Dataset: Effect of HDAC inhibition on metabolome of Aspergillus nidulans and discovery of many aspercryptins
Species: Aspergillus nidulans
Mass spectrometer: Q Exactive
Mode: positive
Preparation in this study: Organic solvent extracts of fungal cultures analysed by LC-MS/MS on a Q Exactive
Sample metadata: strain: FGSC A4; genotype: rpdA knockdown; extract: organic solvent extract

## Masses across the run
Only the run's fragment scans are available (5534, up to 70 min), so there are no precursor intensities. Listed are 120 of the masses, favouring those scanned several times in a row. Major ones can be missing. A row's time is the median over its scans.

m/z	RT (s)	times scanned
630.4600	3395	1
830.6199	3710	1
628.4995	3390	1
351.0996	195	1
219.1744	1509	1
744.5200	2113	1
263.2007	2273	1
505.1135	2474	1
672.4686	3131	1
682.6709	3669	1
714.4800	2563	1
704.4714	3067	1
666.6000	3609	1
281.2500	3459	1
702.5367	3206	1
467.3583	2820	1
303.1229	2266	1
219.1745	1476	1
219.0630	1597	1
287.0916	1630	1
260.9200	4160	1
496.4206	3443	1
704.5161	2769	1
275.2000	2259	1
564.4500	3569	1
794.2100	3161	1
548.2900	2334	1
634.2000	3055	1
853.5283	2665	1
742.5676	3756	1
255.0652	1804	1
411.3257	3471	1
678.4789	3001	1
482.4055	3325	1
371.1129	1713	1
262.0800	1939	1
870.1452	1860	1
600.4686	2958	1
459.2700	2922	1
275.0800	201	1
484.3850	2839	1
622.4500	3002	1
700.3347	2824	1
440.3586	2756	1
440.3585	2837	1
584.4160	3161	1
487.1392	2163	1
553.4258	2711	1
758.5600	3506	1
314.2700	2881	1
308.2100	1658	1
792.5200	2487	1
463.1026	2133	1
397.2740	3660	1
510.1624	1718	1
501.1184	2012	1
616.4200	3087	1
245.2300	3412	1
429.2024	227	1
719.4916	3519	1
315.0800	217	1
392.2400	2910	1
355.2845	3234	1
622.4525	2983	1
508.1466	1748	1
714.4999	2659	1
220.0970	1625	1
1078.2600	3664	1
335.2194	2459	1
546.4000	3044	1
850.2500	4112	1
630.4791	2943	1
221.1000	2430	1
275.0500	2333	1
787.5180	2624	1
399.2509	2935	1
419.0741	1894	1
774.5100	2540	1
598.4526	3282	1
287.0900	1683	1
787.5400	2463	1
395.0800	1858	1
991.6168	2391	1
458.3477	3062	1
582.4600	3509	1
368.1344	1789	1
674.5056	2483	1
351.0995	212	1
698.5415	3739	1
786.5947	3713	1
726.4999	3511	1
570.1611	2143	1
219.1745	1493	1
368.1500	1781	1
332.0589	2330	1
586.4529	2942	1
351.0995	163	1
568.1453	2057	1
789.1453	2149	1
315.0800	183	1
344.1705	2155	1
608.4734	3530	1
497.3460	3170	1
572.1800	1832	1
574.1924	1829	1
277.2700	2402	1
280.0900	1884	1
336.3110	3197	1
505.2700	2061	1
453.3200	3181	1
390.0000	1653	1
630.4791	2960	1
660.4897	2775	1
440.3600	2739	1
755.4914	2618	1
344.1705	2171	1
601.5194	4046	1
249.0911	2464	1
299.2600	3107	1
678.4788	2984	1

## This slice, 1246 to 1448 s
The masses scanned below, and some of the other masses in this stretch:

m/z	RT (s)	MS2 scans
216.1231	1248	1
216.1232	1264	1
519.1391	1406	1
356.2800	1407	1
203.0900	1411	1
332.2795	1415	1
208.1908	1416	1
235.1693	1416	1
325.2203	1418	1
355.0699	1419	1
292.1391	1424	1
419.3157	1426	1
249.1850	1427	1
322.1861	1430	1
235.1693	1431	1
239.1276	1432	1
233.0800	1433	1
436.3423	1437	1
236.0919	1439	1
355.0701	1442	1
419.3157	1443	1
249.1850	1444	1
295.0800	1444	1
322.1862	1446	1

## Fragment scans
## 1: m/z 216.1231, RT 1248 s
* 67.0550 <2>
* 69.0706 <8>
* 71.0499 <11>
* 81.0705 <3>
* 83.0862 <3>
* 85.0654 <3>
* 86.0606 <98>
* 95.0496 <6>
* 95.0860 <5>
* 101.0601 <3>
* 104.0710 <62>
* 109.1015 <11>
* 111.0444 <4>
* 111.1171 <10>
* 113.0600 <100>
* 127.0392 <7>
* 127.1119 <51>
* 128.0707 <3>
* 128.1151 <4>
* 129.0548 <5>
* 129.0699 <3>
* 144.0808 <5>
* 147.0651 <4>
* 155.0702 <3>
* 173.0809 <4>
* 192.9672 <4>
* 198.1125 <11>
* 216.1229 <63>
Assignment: The ion is C10H18NO4+. Likely class: Carboxylic acids and derivatives.
Peak assignments:
- 216.1229 C10H18NO4+ precursor
- 198.1125 C10H16NO3+ (loss of H2O)
- 173.0809 C8H13O4+ (loss of C2H5N)
- 144.0808 C10H10N+
- 129.0548 C6H9O3+ (loss of C4H9NO)
- 127.1119 C8H15O+ (loss of C2H3NO3)
- 127.0392 C6H7O3+ (loss of C4H11NO)
- 113.0600 C6H9O2+
- 111.1171 C8H15+
- 109.1015 C8H13+
- 104.0710 C4H10NO2+
- 95.0860 C7H11+
- 95.0496 C6H7O+
- 86.0606 C4H8NO+
- 71.0499 C4H7O+
- 69.0706 C5H9+

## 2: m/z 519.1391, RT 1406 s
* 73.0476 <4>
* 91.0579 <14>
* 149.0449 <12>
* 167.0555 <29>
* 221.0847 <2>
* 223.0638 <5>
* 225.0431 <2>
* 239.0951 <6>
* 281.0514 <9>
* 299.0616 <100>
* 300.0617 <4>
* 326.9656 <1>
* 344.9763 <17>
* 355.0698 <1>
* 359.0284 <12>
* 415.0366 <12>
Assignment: Likely siloxane background ion.

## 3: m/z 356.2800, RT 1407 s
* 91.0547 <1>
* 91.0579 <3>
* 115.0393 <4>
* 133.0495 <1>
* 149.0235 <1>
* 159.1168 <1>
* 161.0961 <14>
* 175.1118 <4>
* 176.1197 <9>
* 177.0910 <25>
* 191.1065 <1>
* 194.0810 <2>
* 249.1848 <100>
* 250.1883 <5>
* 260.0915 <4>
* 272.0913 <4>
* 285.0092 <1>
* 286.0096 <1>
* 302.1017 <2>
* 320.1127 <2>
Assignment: Ion C20H38NO4+, likely [M+NH4]+ of C20H34O4; structure open. Some main peaks are unassigned, so the spectrum may be mixed.

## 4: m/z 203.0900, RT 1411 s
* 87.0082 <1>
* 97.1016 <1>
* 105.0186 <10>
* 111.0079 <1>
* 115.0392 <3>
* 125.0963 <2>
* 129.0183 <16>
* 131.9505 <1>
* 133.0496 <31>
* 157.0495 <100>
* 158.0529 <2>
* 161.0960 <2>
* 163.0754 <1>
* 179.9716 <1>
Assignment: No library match. Formula: undetermined. Precursor loses C2H6O to 157.0495. Fragments with one fitting formula: 105.0186 C3H5O4+.

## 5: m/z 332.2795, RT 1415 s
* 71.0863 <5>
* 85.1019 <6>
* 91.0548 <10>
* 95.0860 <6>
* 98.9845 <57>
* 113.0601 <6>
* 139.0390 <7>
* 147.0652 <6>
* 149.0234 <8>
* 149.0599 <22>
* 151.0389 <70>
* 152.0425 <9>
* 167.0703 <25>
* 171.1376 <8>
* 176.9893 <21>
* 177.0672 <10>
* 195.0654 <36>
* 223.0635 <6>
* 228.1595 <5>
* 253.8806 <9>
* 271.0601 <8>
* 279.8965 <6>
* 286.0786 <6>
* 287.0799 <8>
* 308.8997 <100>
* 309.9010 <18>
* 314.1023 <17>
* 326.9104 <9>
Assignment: Ion formula probably C18H38NO4+. This spectrum alone may not be enough to confirm it. Some main peaks are unassigned, so the spectrum may be mixed.

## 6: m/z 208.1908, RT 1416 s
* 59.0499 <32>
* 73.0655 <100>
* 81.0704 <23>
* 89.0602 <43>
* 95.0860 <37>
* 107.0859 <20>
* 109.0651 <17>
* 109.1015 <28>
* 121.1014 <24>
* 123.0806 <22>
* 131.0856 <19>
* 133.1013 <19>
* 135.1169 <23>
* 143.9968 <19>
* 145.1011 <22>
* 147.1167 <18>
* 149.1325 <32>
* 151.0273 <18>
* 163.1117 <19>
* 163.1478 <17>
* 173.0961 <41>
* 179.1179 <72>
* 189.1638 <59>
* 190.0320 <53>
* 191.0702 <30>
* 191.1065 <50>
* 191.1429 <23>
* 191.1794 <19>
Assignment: Ion C10H26NO3+, likely [M+NH4]+ of C10H22O3; structure open.

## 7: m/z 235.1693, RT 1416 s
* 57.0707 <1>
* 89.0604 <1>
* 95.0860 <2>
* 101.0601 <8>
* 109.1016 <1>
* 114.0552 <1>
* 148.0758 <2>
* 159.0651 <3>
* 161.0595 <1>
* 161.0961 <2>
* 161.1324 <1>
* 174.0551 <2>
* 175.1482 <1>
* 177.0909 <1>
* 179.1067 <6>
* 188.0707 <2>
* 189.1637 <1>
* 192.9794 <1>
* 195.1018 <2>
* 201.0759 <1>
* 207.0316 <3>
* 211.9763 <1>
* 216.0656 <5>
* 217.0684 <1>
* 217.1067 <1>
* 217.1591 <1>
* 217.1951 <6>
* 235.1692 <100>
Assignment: The ion is C15H23O2+.
Peak assignments:
- 235.1692 C15H23O2+ precursor
- 217.1591 C15H21O+ (loss of H2O)
- 189.1637 C14H21+ (loss of CH2O2)
- 179.1067 C11H15O2+ (loss of C4H8)
- 177.0909 C11H13O2+ (loss of C4H10)
- 175.1482 C13H19+ (loss of C2H4O2)
- 161.1324 C12H17+ (loss of C3H6O2)
- 161.0961 C11H13O+ (loss of C4H10O)
- 109.1016 C8H13+
- 101.0601 C5H9O2+
- 95.0860 C7H11+
- 57.0707 C4H9+

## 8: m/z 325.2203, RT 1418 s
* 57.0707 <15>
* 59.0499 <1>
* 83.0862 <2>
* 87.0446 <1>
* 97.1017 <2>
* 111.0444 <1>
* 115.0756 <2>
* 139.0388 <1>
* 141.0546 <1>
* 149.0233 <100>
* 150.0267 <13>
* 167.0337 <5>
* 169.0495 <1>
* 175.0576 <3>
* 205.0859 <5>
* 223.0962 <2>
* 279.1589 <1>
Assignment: Ion formula probably C18H30NO4+. The selected precursor is its M+1 isotope peak.

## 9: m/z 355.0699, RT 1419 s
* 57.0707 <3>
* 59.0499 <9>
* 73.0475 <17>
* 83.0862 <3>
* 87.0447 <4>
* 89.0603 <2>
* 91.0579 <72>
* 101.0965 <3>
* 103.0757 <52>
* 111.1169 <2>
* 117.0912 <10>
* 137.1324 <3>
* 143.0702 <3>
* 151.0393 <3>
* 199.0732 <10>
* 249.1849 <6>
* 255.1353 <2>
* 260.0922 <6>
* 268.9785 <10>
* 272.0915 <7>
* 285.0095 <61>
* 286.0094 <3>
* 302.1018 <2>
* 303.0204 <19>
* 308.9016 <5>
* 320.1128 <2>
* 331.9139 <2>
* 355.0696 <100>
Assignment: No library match. Formula: undetermined. Fragments with one fitting formula: 117.0912 C6H13O2+, 103.0757 C5H11O2+, 87.0447 C4H7O2+, 59.0499 C3H7O+.

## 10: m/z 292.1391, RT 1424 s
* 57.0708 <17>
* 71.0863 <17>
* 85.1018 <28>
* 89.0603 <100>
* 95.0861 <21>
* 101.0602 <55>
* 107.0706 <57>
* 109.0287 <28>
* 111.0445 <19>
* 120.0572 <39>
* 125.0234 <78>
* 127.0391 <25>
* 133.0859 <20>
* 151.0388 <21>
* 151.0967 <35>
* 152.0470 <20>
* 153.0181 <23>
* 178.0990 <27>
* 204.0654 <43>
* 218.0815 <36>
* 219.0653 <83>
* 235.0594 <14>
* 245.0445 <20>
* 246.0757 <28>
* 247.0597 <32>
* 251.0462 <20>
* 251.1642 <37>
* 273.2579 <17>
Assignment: Ion formula probably C12H22NO7+.
Peak assignments:
- 204.0654 C11H10NO3+
- 178.0990 C11H14O2+•
- 153.0181 C7H5O4+
- 152.0470 C8H8O3+•
- 151.0967 C6H15O4+
- 151.0388 C8H7O3+
- 133.0859 C6H13O3+
- 127.0391 C6H7O3+
- 125.0234 C6H5O3+
- 120.0572 C8H8O+•
- 111.0445 C6H7O2+
- 109.0287 C6H5O2+
- 107.0706 C4H11O3+
- 101.0602 C5H9O2+
- 95.0861 C7H11+
- 89.0603 C4H9O2+
- 85.1018 C6H13+
- 71.0863 C5H11+
- 57.0708 C4H9+

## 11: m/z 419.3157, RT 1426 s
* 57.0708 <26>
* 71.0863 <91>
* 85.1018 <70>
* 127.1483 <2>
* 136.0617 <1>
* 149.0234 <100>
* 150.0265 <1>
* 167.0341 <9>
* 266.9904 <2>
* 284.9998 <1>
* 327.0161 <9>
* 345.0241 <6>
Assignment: The ion is C26H43O4+.
Peak assignments:
- 167.0341 C8H7O4+
- 149.0234 C8H5O3+
- 85.1018 C6H13+
- 71.0863 C5H11+
- 57.0708 C4H9+

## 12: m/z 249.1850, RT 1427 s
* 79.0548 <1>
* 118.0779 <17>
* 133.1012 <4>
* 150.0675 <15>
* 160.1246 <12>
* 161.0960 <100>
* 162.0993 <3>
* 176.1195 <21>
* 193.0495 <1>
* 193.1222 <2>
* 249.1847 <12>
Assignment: The ion is C16H25O2+.
Peak assignments:
- 249.1847 C16H25O2+ precursor
- 176.1195 C12H16O+•
- 161.0960 C11H13O+ (loss of C5H12O)
- 160.1246 C12H16+•
- 150.0675 C9H10O2+•
- 118.0779 C9H10+•

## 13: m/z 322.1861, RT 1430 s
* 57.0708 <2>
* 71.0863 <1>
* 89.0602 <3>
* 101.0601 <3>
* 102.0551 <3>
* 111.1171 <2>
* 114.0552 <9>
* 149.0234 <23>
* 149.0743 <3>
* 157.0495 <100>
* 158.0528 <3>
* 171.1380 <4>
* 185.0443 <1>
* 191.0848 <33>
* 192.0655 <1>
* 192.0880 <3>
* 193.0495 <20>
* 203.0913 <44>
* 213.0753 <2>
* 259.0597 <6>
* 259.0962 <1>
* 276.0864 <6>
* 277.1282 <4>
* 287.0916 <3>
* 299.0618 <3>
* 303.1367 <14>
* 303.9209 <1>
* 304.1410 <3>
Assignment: Ion C14H28NO7+, likely [M+NH4]+ of C14H24O7; structure open.
Peak assignments:
- 277.1282 C12H21O7+ (loss of C2H7N)
- 203.0913 C9H15O5+
- 157.0495 C7H9O4+
- 149.0234 C8H5O3+

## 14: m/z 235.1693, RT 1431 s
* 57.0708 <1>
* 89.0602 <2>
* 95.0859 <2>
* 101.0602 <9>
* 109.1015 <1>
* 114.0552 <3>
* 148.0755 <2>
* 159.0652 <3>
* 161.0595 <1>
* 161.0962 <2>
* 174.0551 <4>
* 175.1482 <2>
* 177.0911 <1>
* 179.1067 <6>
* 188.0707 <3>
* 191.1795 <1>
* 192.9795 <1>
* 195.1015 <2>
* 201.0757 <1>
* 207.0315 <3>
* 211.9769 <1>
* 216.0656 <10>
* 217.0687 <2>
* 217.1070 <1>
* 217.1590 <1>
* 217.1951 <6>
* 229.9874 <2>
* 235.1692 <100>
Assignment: The ion is C15H23O2+. A better scan would help confirm this.

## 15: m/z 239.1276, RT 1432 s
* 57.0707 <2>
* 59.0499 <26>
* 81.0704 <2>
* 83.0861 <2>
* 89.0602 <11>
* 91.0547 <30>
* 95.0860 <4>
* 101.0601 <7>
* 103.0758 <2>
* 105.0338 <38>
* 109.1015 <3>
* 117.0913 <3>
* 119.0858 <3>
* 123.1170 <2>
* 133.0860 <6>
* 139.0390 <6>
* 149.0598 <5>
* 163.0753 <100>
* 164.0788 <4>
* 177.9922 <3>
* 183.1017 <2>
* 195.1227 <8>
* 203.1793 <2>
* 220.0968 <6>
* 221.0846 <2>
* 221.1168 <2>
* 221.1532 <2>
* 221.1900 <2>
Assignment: Ion C13H19O4+, likely [M+H]+ of C13H18O4; structure open. Likely class: Benzene and substituted derivatives.
Peak assignments:
- 163.0753 C10H11O2+ (loss of C3H8O2)
- 149.0598 C9H9O2+ (loss of C4H10O2)
- 139.0390 C7H7O3+
- 133.0860 C6H13O3+
- 105.0338 C7H5O+
- 101.0601 C5H9O2+
- 91.0547 C7H7+
- 89.0602 C4H9O2+
- 59.0499 C3H7O+

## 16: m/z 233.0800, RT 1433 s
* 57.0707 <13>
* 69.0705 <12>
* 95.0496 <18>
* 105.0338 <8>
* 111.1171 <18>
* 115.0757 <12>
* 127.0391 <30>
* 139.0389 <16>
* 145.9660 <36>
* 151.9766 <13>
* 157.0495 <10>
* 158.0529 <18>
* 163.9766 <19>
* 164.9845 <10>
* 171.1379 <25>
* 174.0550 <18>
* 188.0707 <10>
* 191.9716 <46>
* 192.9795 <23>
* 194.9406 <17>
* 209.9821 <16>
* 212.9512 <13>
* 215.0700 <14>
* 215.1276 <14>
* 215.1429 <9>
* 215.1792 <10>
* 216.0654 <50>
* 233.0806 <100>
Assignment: The ion is C13H13O4+. Some main peaks are unassigned, so the spectrum may be mixed.

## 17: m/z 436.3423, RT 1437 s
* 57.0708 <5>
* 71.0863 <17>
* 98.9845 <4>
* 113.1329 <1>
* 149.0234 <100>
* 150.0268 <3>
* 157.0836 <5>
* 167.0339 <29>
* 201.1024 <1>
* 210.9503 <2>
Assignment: Ion C26H46NO4+, likely [M+NH4]+ of C26H42O4; structure open. Likely class: Benzene and substituted derivatives.
Peak assignments:
- 167.0339 C8H7O4+
- 149.0234 C8H5O3+
- 71.0863 C5H11+
- 57.0708 C4H9+
Structure candidates for C26H42O4 [M+NH4]+, most likely first:
- Dinonyl phthalate, CCCCCCCCCOC(=O)c1ccccc1C(=O)OCCCCCCCCC 11%
- Octyl decyl phthalate, CCCCCCCCCCOC(=O)c1ccccc1C(=O)OCCCCCCCC 5%
- 1-O-heptyl 2-O-undecyl benzene-1,2-dicarboxylate, CCCCCCCCCCCOC(=O)c1ccccc1C(=O)OCCCCCCC 4%
- bis(2-ethylheptyl) benzene-1,2-dicarboxylate, CCCCCC(CC)COC(=O)c1ccccc1C(=O)OCC(CC)CCCCC 3%
- something else 77%

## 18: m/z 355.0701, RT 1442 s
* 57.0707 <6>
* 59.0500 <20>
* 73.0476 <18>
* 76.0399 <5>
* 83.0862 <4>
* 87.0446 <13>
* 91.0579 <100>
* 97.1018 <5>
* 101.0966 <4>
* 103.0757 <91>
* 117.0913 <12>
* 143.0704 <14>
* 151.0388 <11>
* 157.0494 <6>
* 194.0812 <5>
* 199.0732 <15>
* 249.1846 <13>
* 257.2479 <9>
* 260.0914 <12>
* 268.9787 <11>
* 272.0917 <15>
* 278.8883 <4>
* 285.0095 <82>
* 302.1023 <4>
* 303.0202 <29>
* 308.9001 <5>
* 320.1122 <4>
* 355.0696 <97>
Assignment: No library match. Formula: undetermined. Fragments with one fitting formula: 117.0913 C6H13O2+, 103.0757 C5H11O2+, 97.1018 C7H13+, 87.0446 C4H7O2+, 59.0500 C3H7O+, 57.0707 C4H9+.

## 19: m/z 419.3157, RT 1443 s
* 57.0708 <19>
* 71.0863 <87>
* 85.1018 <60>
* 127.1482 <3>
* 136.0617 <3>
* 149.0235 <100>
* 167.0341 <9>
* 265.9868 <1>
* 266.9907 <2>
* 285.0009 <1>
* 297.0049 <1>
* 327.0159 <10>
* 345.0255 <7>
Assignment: The ion is C26H43O4+. Likely class: Benzene and substituted derivatives.
Peak assignments:
- 167.0341 C8H7O4+
- 149.0235 C8H5O3+
- 85.1018 C6H13+
- 71.0863 C5H11+
- 57.0708 C4H9+

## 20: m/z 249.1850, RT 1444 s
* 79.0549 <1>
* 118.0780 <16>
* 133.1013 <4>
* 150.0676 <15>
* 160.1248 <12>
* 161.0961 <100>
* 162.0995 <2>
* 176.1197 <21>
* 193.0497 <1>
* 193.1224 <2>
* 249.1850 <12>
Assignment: The ion is C16H25O2+.
Peak assignments:
- 249.1850 C16H25O2+ precursor
- 176.1197 C12H16O+•
- 161.0961 C11H13O+ (loss of C5H12O)
- 160.1248 C12H16+•
- 150.0676 C9H10O2+•
- 118.0780 C9H10+•

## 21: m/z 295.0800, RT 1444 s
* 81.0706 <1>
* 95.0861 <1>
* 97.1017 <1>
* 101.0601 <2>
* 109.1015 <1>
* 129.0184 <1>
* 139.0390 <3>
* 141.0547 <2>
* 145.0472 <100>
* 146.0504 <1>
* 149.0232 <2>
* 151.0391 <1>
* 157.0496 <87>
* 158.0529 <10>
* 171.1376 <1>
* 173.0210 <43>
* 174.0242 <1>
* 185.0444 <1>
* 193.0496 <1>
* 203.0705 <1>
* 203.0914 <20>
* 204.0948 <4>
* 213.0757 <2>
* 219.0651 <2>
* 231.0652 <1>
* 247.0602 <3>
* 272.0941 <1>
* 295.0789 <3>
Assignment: 2,3,4-trihydroxybutyl 2,4-dihydroxy-6-methylbenzoate, Cc1cc(O)cc(O)c1C(=O)OCC(O)C(O)CO or a close isomer (C12H16O7, [M+Na]+). Likely class: Benzene and substituted derivatives.
Peak assignments:
- 295.0789 C12H16NaO7+ precursor
- 203.0914 C9H15O5+ (loss of C3HNaO2)
- 173.0210 C8H6NaO3+
- 157.0496 C7H9O4+
- 145.0472 C4H10NaO4+
Structure candidates for C12H16O7 [M+Na]+, most likely first:
- 2,3,4-trihydroxybutyl 2,4-dihydroxy-6-methylbenzoate, Cc1cc(O)cc(O)c1C(=O)OCC(O)C(O)CO 38%
- Roccellatol, Cc1cc(O)c(C(=O)OCC(O)C(O)CO)c(O)c1 9%
- something else 53%

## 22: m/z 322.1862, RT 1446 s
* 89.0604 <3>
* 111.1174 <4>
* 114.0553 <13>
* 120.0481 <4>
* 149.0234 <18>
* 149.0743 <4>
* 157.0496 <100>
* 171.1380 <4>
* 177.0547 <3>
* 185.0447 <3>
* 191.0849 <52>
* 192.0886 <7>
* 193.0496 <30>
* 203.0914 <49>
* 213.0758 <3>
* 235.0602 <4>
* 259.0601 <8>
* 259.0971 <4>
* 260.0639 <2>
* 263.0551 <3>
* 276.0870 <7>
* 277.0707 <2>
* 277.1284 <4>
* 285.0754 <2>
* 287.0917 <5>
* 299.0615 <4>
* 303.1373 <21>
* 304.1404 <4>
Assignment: Ion C14H28NO7+, likely [M+NH4]+ of C14H24O7; structure open.
Peak assignments:
- 277.1284 C12H21O7+ (loss of C2H7N)
- 203.0914 C9H15O5+
- 157.0496 C7H9O4+
- 149.0234 C8H5O3+

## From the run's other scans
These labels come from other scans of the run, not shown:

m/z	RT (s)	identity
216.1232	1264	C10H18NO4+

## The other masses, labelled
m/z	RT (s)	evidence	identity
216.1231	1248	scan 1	C10H18NO4+
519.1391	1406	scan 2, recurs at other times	probably a siloxane background ion (perhaps background, or a peak's tail)
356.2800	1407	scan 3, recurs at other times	probably C20H34O4 [M+NH4]+ (the spectrum may be mixed) (perhaps background, or a peak's tail)
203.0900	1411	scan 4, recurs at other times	unassigned (perhaps background, or a peak's tail)
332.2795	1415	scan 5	tentatively C18H38NO4+ (the spectrum may be mixed)
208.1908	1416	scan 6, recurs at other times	probably C10H22O3 [M+NH4]+ (perhaps background, or a peak's tail)
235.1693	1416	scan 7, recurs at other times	C15H23O2+ (perhaps background, or a peak's tail)
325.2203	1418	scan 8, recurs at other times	perhaps an isotope peak of C18H30NO4+ (perhaps background, or a peak's tail)
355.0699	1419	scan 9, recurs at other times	unassigned (perhaps background, or a peak's tail)
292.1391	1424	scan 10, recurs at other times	tentatively C12H22NO7+ (perhaps background, or a peak's tail)
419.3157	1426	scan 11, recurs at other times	C26H43O4+ (perhaps background, or a peak's tail)
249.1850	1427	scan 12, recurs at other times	C16H25O2+ (perhaps background, or a peak's tail)
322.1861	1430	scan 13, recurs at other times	probably C14H24O7 [M+NH4]+ (perhaps background, or a peak's tail)
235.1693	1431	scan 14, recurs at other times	probably C15H23O2+ (perhaps background, or a peak's tail)
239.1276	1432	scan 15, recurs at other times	probably C13H18O4 [M+H]+ (perhaps background, or a peak's tail)
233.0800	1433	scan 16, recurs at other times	probably C13H13O4+ (the spectrum may be mixed) (perhaps background, or a peak's tail)
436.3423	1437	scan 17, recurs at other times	probably C26H42O4 [M+NH4]+ (perhaps background, or a peak's tail)
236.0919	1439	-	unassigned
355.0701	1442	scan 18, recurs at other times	unassigned (perhaps background, or a peak's tail)
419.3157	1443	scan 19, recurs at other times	C26H43O4+ (perhaps background, or a peak's tail)
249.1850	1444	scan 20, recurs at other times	C16H25O2+ (perhaps background, or a peak's tail)
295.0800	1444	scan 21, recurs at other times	2,3,4-trihydroxybutyl 2,4-dihydroxy-6-methylbenzoate or an isomer, C12H16O7 [M+Na]+ (perhaps background, or a peak's tail)
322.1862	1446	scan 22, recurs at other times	probably C14H24O7 [M+NH4]+ (perhaps background, or a peak's tail)